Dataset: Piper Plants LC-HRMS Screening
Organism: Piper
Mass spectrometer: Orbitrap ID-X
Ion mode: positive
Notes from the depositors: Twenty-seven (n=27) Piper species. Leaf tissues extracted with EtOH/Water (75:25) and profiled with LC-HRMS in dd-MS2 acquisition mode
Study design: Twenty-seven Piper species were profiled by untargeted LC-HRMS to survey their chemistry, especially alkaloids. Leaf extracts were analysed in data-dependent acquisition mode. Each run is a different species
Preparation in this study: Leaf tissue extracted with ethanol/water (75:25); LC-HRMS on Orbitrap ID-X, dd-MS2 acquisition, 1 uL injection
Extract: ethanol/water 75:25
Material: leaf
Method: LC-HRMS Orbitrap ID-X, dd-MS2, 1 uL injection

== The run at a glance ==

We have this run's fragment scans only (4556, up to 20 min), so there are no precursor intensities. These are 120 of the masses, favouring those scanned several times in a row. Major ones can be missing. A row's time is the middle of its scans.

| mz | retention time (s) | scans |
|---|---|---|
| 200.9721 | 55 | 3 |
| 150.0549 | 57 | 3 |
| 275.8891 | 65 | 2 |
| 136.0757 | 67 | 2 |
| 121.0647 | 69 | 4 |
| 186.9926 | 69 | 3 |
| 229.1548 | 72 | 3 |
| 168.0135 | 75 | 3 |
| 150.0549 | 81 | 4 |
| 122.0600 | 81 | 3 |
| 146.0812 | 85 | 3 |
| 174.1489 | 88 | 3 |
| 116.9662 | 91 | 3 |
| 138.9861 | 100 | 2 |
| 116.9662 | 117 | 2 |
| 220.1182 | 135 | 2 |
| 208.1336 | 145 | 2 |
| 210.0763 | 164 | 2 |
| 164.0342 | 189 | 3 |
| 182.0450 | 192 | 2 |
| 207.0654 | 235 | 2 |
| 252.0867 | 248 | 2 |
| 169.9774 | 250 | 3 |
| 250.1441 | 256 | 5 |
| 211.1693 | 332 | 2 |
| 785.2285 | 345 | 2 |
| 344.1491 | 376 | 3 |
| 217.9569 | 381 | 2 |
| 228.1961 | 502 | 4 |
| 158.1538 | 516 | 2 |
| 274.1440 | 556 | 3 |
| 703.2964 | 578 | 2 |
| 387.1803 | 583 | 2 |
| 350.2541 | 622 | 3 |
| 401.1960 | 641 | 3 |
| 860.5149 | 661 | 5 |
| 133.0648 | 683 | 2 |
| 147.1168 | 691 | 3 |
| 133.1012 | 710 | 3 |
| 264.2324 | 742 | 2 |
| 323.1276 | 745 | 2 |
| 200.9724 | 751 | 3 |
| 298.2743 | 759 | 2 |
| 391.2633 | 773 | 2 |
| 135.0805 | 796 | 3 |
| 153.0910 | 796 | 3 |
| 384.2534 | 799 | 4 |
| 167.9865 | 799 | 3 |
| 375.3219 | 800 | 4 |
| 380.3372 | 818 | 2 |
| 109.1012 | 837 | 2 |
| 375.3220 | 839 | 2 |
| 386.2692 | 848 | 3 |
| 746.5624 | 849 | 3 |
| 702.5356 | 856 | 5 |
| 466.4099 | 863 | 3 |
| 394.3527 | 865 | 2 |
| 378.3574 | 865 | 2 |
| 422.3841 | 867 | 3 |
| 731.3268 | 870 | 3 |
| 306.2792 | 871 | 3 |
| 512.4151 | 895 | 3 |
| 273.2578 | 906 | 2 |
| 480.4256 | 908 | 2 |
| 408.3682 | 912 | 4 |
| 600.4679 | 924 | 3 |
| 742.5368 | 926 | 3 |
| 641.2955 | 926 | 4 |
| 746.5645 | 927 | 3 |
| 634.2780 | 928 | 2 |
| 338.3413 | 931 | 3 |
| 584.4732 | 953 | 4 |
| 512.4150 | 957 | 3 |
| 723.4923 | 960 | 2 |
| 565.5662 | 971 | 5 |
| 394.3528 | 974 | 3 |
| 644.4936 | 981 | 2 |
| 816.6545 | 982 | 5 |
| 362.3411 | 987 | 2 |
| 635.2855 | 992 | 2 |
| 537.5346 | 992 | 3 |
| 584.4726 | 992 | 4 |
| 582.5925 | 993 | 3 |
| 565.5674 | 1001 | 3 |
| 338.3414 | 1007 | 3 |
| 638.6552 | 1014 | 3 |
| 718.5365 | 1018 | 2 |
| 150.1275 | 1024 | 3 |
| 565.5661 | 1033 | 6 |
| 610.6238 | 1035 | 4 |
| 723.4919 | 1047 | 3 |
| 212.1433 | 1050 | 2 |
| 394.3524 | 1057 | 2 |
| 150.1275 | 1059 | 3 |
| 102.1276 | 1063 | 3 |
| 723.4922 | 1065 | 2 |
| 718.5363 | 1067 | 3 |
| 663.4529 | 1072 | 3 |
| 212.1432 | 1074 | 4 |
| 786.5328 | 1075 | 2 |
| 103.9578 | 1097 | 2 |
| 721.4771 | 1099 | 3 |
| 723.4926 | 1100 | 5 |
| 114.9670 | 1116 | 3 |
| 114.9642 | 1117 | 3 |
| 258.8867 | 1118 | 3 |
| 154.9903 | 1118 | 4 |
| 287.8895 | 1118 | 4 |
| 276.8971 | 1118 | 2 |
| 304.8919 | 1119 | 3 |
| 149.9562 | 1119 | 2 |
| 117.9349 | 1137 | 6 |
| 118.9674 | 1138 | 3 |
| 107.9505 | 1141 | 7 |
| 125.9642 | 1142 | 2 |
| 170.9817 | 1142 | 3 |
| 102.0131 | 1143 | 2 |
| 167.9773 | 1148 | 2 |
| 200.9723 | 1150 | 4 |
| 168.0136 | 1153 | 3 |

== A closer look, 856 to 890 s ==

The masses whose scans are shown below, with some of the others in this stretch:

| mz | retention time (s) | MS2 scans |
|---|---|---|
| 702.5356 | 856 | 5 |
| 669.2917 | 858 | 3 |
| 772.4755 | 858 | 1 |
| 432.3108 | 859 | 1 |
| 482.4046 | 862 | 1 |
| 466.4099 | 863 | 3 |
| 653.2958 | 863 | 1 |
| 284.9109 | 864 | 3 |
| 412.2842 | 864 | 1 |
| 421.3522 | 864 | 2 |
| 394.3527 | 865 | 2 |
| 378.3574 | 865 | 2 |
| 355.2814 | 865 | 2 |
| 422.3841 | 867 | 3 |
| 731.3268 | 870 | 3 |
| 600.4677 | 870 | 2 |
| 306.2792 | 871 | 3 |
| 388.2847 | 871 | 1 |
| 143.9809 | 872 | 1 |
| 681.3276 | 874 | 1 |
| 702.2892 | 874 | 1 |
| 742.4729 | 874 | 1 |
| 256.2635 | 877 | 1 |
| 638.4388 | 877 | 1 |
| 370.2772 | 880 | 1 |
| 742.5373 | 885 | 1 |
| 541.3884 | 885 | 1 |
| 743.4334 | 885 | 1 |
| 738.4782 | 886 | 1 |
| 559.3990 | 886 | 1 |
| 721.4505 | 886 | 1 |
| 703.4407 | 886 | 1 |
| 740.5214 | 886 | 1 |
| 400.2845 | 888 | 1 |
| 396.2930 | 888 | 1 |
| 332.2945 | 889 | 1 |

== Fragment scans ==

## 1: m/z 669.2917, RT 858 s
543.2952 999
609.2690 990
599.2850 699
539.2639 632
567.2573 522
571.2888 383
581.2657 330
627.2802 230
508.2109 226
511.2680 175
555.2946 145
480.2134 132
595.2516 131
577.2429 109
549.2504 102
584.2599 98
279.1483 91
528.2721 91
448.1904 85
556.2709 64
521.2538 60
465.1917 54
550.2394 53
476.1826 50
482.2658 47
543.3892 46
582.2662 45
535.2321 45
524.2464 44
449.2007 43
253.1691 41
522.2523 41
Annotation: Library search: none. Ranked ion formulas (unconfirmed): C37H41N4O8+, score 0.09. Mass differences fit C2H2O to 627.2802, C2H4O2 to 609.2690.

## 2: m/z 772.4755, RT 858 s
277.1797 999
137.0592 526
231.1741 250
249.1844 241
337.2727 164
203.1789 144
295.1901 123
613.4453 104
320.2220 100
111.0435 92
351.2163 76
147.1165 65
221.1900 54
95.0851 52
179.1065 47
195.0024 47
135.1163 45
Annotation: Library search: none. Formula: undetermined. By mass alone: 147.1165 C11H15+, 111.0435 C6H7O2+, 95.0851 C7H11+.

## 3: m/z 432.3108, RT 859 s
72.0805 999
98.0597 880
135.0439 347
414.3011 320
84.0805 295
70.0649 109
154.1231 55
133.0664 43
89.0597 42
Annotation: The ion is C26H42NO4+. Confidence 1.00. Class: Benzodioxoles.
Fragment ions:
  414.3011: C26H40NO3+ (loss of H2O)
  154.1231: C9H16NO+
  135.0439: C8H7O2+
  98.0597: C5H8NO+
  84.0805: C5H10N+
  72.0805: C4H10N+
  70.0649: C4H8N+

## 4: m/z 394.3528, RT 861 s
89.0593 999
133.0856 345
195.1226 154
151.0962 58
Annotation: Likely formula C21H44O5 ([M+NH4]+, ion C21H48NO5+). Confidence 0.97.
Fragment ions:
  195.1226: C8H19O5+
  151.0962: C6H15O4+
Candidates for C21H44O5 [M+NH4]+, with the chance of each:
  2-[2-[2-(2-tridecoxyethoxy)ethoxy]ethoxy]ethanol, CCCCCCCCCCCCCOCCOCCOCCOCCO 0.13
  2-[2-[2-(2-tridecan-7-yloxyethoxy)ethoxy]ethoxy]ethanol, CCCCCCC(CCCCCC)OCCOCCOCCOCCO 0.06
  CCCCCCCCCCCC(C)OCCOCCOCCOCCO (in silico) 0.04
  none of these 0.77

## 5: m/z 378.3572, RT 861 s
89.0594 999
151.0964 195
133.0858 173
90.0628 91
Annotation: Likely formula C21H44O4 ([M+NH4]+, ion C21H48NO4+). Confidence 0.98. Class: Organooxygen compounds.
Fragment ions:
  151.0964: C6H15O4+
Candidates for C21H44O4 [M+NH4]+, with the chance of each:
  2-[2-(2-pentadecoxyethoxy)ethoxy]ethanol, CCCCCCCCCCCCCCCOCCOCCOCCO 0.48
  none of these 0.52

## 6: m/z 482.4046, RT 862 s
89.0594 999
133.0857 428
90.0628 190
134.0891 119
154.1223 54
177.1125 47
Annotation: Likely formula C25H52O7 ([M+NH4]+, ion C25H56NO7+). Confidence 0.96. Class: Organooxygen compounds.
Fragment ions:
  154.1223: C9H16NO+
Candidates for C25H52O7 [M+NH4]+, with the chance of each:
  CCCCCCCCCCCCCOCCOCCOCCOCCOCCOCCO 0.21
  none of these 0.79

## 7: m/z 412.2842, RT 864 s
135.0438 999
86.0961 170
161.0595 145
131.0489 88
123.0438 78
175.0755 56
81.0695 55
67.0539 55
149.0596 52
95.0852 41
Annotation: Level 2: Brachystamide b | C26H37NO3 | [M+H]+ | CC(C)CNC(=O)C=CC=CCCCCCCCCC=Cc1ccc2c(c1)OCO2 Branching and double-bond position are not determined by this spectrum.
Fragment ions:
  175.0755: C11H11O2+
  161.0595: C10H9O2+
  149.0596: C9H9O2+
  135.0438: C8H7O2+
  131.0489: C9H7O+
  123.0438: C7H7O2+
  95.0852: C7H11+
  86.0961: C5H12N+
  81.0695: C6H9+
  67.0539: C5H7+

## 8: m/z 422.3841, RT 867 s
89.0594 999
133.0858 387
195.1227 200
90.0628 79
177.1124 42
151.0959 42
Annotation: Likely formula C23H48O5 ([M+NH4]+, ion C23H52NO5+). Confidence 0.95. Class: Organooxygen compounds.
Fragment ions:
  195.1227: C8H19O5+
  151.0959: C6H15O4+
Candidates for C23H48O5 [M+NH4]+, with the chance of each:
  2-[2-[2-(2-pentadecoxyethoxy)ethoxy]ethoxy]ethanol, CCCCCCCCCCCCCCCOCCOCCOCCOCCO 0.52
  none of these 0.48

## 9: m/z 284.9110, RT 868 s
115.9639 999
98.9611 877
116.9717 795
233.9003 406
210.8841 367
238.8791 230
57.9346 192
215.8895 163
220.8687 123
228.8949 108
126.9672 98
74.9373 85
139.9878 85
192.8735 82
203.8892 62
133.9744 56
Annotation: Likely inorganic or metal-containing ion. Confidence 0.80.

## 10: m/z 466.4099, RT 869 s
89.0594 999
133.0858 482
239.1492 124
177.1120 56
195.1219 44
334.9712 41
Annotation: Likely formula C25H52O6 ([M+NH4]+, ion C25H56NO6+). Confidence 0.87.
Fragment ions:
  239.1492: C10H23O6+
  195.1219: C8H19O5+
Candidates for C25H52O6 [M+NH4]+, with the chance of each:
  CCCCCCCCCCCCCCCOCCOCCOCCOCCOCCO 0.29
  CCCCCCCCCCCCCC(C)OCCOCCOCCOCCOCCO (in silico) 0.06
  none of these 0.65

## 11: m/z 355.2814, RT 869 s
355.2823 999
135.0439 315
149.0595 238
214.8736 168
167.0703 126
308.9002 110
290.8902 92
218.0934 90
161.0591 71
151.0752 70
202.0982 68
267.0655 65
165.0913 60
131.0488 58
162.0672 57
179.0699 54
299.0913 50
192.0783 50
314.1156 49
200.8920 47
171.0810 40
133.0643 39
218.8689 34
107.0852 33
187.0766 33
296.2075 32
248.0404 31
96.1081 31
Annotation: Best ion formula, uncertain: C19H40NaO4+. This ion alone may not settle the call.

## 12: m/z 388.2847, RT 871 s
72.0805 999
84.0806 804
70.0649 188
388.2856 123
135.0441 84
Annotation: [M+H]+ of C24H37NO3; a weak lead is 13-(1,3-benzodioxol-5-yl)-1-pyrrolidin-1-yltridecan-1-one, O=C(CCCCCCCCCCCCc1ccc2c(c1)OCO2)N1CCCC1 or something close to it. Confidence 0.57.
Fragment ions:
  388.2856: C24H38NO3+ (precursor)
  135.0441: C8H7O2+
  84.0806: C5H10N+
  72.0805: C4H10N+
  70.0649: C4H8N+

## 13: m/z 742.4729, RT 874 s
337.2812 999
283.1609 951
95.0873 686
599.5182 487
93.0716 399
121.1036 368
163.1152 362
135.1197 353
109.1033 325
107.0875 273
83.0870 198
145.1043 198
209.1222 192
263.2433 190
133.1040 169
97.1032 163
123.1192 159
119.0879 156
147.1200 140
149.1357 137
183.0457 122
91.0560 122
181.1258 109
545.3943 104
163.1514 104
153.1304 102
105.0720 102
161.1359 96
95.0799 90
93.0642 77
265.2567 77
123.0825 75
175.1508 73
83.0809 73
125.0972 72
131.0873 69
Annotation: Best ion formula, uncertain: C39H68NO12+. Much of the strong signal is not assigned to this ion.

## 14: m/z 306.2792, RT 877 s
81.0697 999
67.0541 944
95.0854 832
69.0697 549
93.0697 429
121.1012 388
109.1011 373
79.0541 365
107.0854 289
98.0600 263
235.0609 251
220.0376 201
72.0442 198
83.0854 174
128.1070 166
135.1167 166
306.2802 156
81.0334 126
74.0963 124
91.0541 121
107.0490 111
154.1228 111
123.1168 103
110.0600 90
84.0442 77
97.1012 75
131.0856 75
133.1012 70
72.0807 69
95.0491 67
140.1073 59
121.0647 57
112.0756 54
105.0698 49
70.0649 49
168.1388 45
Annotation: Likely formula C20H35NO ([M+H]+, ion C20H36NO+). Confidence 0.96.
Fragment ions:
  306.2802: C20H36NO+ (precursor)
  168.1388: C10H18NO+
  154.1228: C9H16NO+
  140.1073: C8H14NO+
  135.1167: C10H15+
  133.1012: C10H13+
  131.0856: C10H11+
  128.1070: C7H14NO+
  123.1168: C9H15+
  121.1012: C9H13+
  121.0647: C8H9O+
  112.0756: C6H10NO+
  110.0600: C6H8NO+
  109.1011: C8H13+
  107.0854: C8H11+
  107.0490: C7H7O+
  105.0698: C8H9+
  98.0600: C5H8NO+
  97.1012: C7H13+
  95.0854: C7H11+
  95.0491: C6H7O+
  93.0697: C7H9+
  91.0541: C7H7+
  84.0442: C4H6NO+
  83.0854: C6H11+
  81.0697: C6H9+
  81.0334: C5H5O+
  79.0541: C6H7+
  74.0963: C4H12N+
  72.0807: C4H10N+
  72.0442: C3H6NO+
  70.0649: C4H8N+
  69.0697: C5H9+
  67.0541: C5H7+

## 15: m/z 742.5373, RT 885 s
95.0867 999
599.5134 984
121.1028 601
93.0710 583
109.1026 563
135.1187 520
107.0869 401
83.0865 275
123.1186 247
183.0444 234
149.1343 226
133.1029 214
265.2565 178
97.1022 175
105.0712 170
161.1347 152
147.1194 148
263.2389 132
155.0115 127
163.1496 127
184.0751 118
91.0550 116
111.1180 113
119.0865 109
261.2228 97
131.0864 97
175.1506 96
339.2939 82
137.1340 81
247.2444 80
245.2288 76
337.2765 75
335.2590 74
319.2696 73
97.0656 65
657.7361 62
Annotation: The ion is C41H77NO8P+.

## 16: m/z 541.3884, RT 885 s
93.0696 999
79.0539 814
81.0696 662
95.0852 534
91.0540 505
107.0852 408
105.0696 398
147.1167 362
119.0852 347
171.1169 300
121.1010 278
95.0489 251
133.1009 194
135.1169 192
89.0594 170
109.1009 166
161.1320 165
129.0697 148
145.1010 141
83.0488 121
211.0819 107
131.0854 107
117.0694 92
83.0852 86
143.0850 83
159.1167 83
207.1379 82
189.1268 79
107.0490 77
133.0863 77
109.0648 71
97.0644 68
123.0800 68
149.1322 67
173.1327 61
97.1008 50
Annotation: The ion is C34H53O5+. Confidence 0.98.
Fragment ions:
  207.1379: C13H19O2+
  189.1268: C13H17O+
  173.1327: C13H17+
  171.1169: C13H15+
  161.1320: C12H17+
  159.1167: C12H15+
  149.1322: C11H17+
  147.1167: C11H15+
  145.1010: C11H13+
  143.0850: C11H11+
  135.1169: C10H15+
  133.1009: C10H13+
  131.0854: C10H11+
  129.0697: C10H9+
  123.0800: C8H11O+
  121.1010: C9H13+
  119.0852: C9H11+
  117.0694: C9H9+
  109.1009: C8H13+
  109.0648: C7H9O+
  107.0852: C8H11+
  107.0490: C7H7O+
  105.0696: C8H9+
  97.1008: C7H13+
  97.0644: C6H9O+
  95.0852: C7H11+
  95.0489: C6H7O+
  93.0696: C7H9+
  91.0540: C7H7+
  83.0852: C6H11+
  83.0488: C5H7O+
  81.0696: C6H9+
  79.0539: C6H7+

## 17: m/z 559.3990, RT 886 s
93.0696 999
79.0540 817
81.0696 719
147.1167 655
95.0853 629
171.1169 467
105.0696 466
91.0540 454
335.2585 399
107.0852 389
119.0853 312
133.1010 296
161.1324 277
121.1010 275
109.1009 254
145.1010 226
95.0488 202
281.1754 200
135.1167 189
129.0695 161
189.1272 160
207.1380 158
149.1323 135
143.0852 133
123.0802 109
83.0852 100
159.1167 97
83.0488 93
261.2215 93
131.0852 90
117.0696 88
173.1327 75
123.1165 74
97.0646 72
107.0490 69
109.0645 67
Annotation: Best ion formula, uncertain: C34H55O6+. Confidence 0.81.
Fragment ions:
  335.2585: C21H35O3+
  261.2215: C18H29O+
  207.1380: C13H19O2+
  189.1272: C13H17O+
  173.1327: C13H17+
  171.1169: C13H15+
  161.1324: C12H17+
  159.1167: C12H15+
  149.1323: C11H17+
  147.1167: C11H15+
  145.1010: C11H13+
  143.0852: C11H11+
  135.1167: C10H15+
  133.1010: C10H13+
  131.0852: C10H11+
  129.0695: C10H9+
  123.1165: C9H15+
  123.0802: C8H11O+
  121.1010: C9H13+
  119.0853: C9H11+
  117.0696: C9H9+
  109.1009: C8H13+
  109.0645: C7H9O+
  107.0852: C8H11+
  107.0490: C7H7O+
  105.0696: C8H9+
  97.0646: C6H9O+
  95.0853: C7H11+
  95.0488: C6H7O+
  93.0696: C7H9+
  91.0540: C7H7+
  83.0852: C6H11+
  83.0488: C5H7O+
  81.0696: C6H9+
  79.0540: C6H7+

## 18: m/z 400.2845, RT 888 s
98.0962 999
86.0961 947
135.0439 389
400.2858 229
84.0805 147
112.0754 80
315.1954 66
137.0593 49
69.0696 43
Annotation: Likely formula C25H37NO3 ([M+H]+, ion C25H38NO3+). Confidence 0.98.
Fragment ions:
  400.2858: C25H38NO3+ (precursor)
  315.1954: C20H27O3+ (loss of C5H11N)
  137.0593: C8H9O2+
  135.0439: C8H7O2+
  112.0754: C6H10NO+
  98.0962: C6H12N+
  86.0961: C5H12N+
  84.0805: C5H10N+
  69.0696: C5H9+
Candidates for C25H37NO3 [M+H]+, with the chance of each:
  O=C(CCCCCCCCCCC=Cc1ccc2c(c1)OCO2)N1CCCCC1 (in silico) 0.18
  none of these 0.82

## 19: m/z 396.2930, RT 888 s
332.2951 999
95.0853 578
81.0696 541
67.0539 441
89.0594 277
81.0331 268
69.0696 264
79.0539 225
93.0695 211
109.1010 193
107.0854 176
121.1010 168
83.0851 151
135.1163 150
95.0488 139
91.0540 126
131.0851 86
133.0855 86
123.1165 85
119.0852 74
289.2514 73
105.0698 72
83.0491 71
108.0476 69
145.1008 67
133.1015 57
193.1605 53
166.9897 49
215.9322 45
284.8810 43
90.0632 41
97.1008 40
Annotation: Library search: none. Ranked ion formulas (unconfirmed): C23H42NO2S+, score 0.30. By mass alone: 145.1008 C11H13+, 135.1163 C10H15+, 133.1015 C10H13+, 133.0855 C6H13O3+, 131.0851 C10H11+, 123.1165 C9H15+, 121.1010 C9H13+, 119.0852 C9H11+, 109.1010 C8H13+, 107.0854 C8H11+, 105.0698 C8H9+, 95.0853 C7H11+, 95.0488 C6H7O+, 93.0695 C7H9+, 91.0540 C7H7+, 89.0594 C4H9O2+, 83.0851 C6H11+, 83.0491 C5H7O+, 81.0696 C6H9+, 81.0331 C5H5O+, 79.0539 C6H7+, 69.0696 C5H9+, 67.0539 C5H7+.

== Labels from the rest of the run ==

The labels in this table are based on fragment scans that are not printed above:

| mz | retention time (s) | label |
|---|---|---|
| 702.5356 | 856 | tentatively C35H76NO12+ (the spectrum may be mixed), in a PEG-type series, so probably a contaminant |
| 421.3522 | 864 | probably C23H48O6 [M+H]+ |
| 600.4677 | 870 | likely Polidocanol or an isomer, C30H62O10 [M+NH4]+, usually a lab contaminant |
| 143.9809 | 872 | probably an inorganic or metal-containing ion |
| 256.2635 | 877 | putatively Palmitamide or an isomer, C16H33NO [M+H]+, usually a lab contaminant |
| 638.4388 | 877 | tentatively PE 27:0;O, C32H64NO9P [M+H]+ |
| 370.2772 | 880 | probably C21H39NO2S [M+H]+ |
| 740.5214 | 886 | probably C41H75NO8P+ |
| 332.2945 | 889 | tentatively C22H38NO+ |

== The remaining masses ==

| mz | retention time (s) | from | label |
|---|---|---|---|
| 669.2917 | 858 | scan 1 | unknown |
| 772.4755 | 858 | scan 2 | unknown |
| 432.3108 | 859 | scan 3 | C26H42NO4+ |
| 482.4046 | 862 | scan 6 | probably C25H52O7 [M+NH4]+ |
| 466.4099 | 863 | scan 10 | probably C25H52O6 [M+NH4]+ |
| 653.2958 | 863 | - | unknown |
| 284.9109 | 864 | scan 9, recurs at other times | probably an inorganic or metal-containing ion (perhaps background, or a peak's tail) |
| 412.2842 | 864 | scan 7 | putatively Brachystamide b or an isomer, C26H37NO3 [M+H]+ |
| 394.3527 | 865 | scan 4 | probably C21H44O5 [M+NH4]+ |
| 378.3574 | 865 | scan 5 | probably C21H44O4 [M+NH4]+ |
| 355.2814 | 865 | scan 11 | tentatively C19H40NaO4+ |
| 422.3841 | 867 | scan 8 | probably C23H48O5 [M+NH4]+ |
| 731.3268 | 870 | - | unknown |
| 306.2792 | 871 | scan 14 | probably C20H35NO [M+H]+ |
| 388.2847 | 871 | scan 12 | tentatively 13-(1,3-benzodioxol-5-yl)-1-pyrrolidin-1-yltridecan-1-one or an isomer, C24H37NO3 [M+H]+ |
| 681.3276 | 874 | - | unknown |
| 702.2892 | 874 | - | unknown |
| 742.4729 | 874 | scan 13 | tentatively C39H68NO12+ (the spectrum may be mixed) |
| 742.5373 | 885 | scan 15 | probably C41H77NO8P+ |
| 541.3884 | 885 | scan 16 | C34H53O5+ |
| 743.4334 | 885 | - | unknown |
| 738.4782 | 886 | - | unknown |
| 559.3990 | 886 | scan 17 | tentatively C34H55O6+ |
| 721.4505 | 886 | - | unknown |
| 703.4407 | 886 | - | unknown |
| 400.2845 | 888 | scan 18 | probably C25H37NO3 [M+H]+ |
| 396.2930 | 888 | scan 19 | unknown |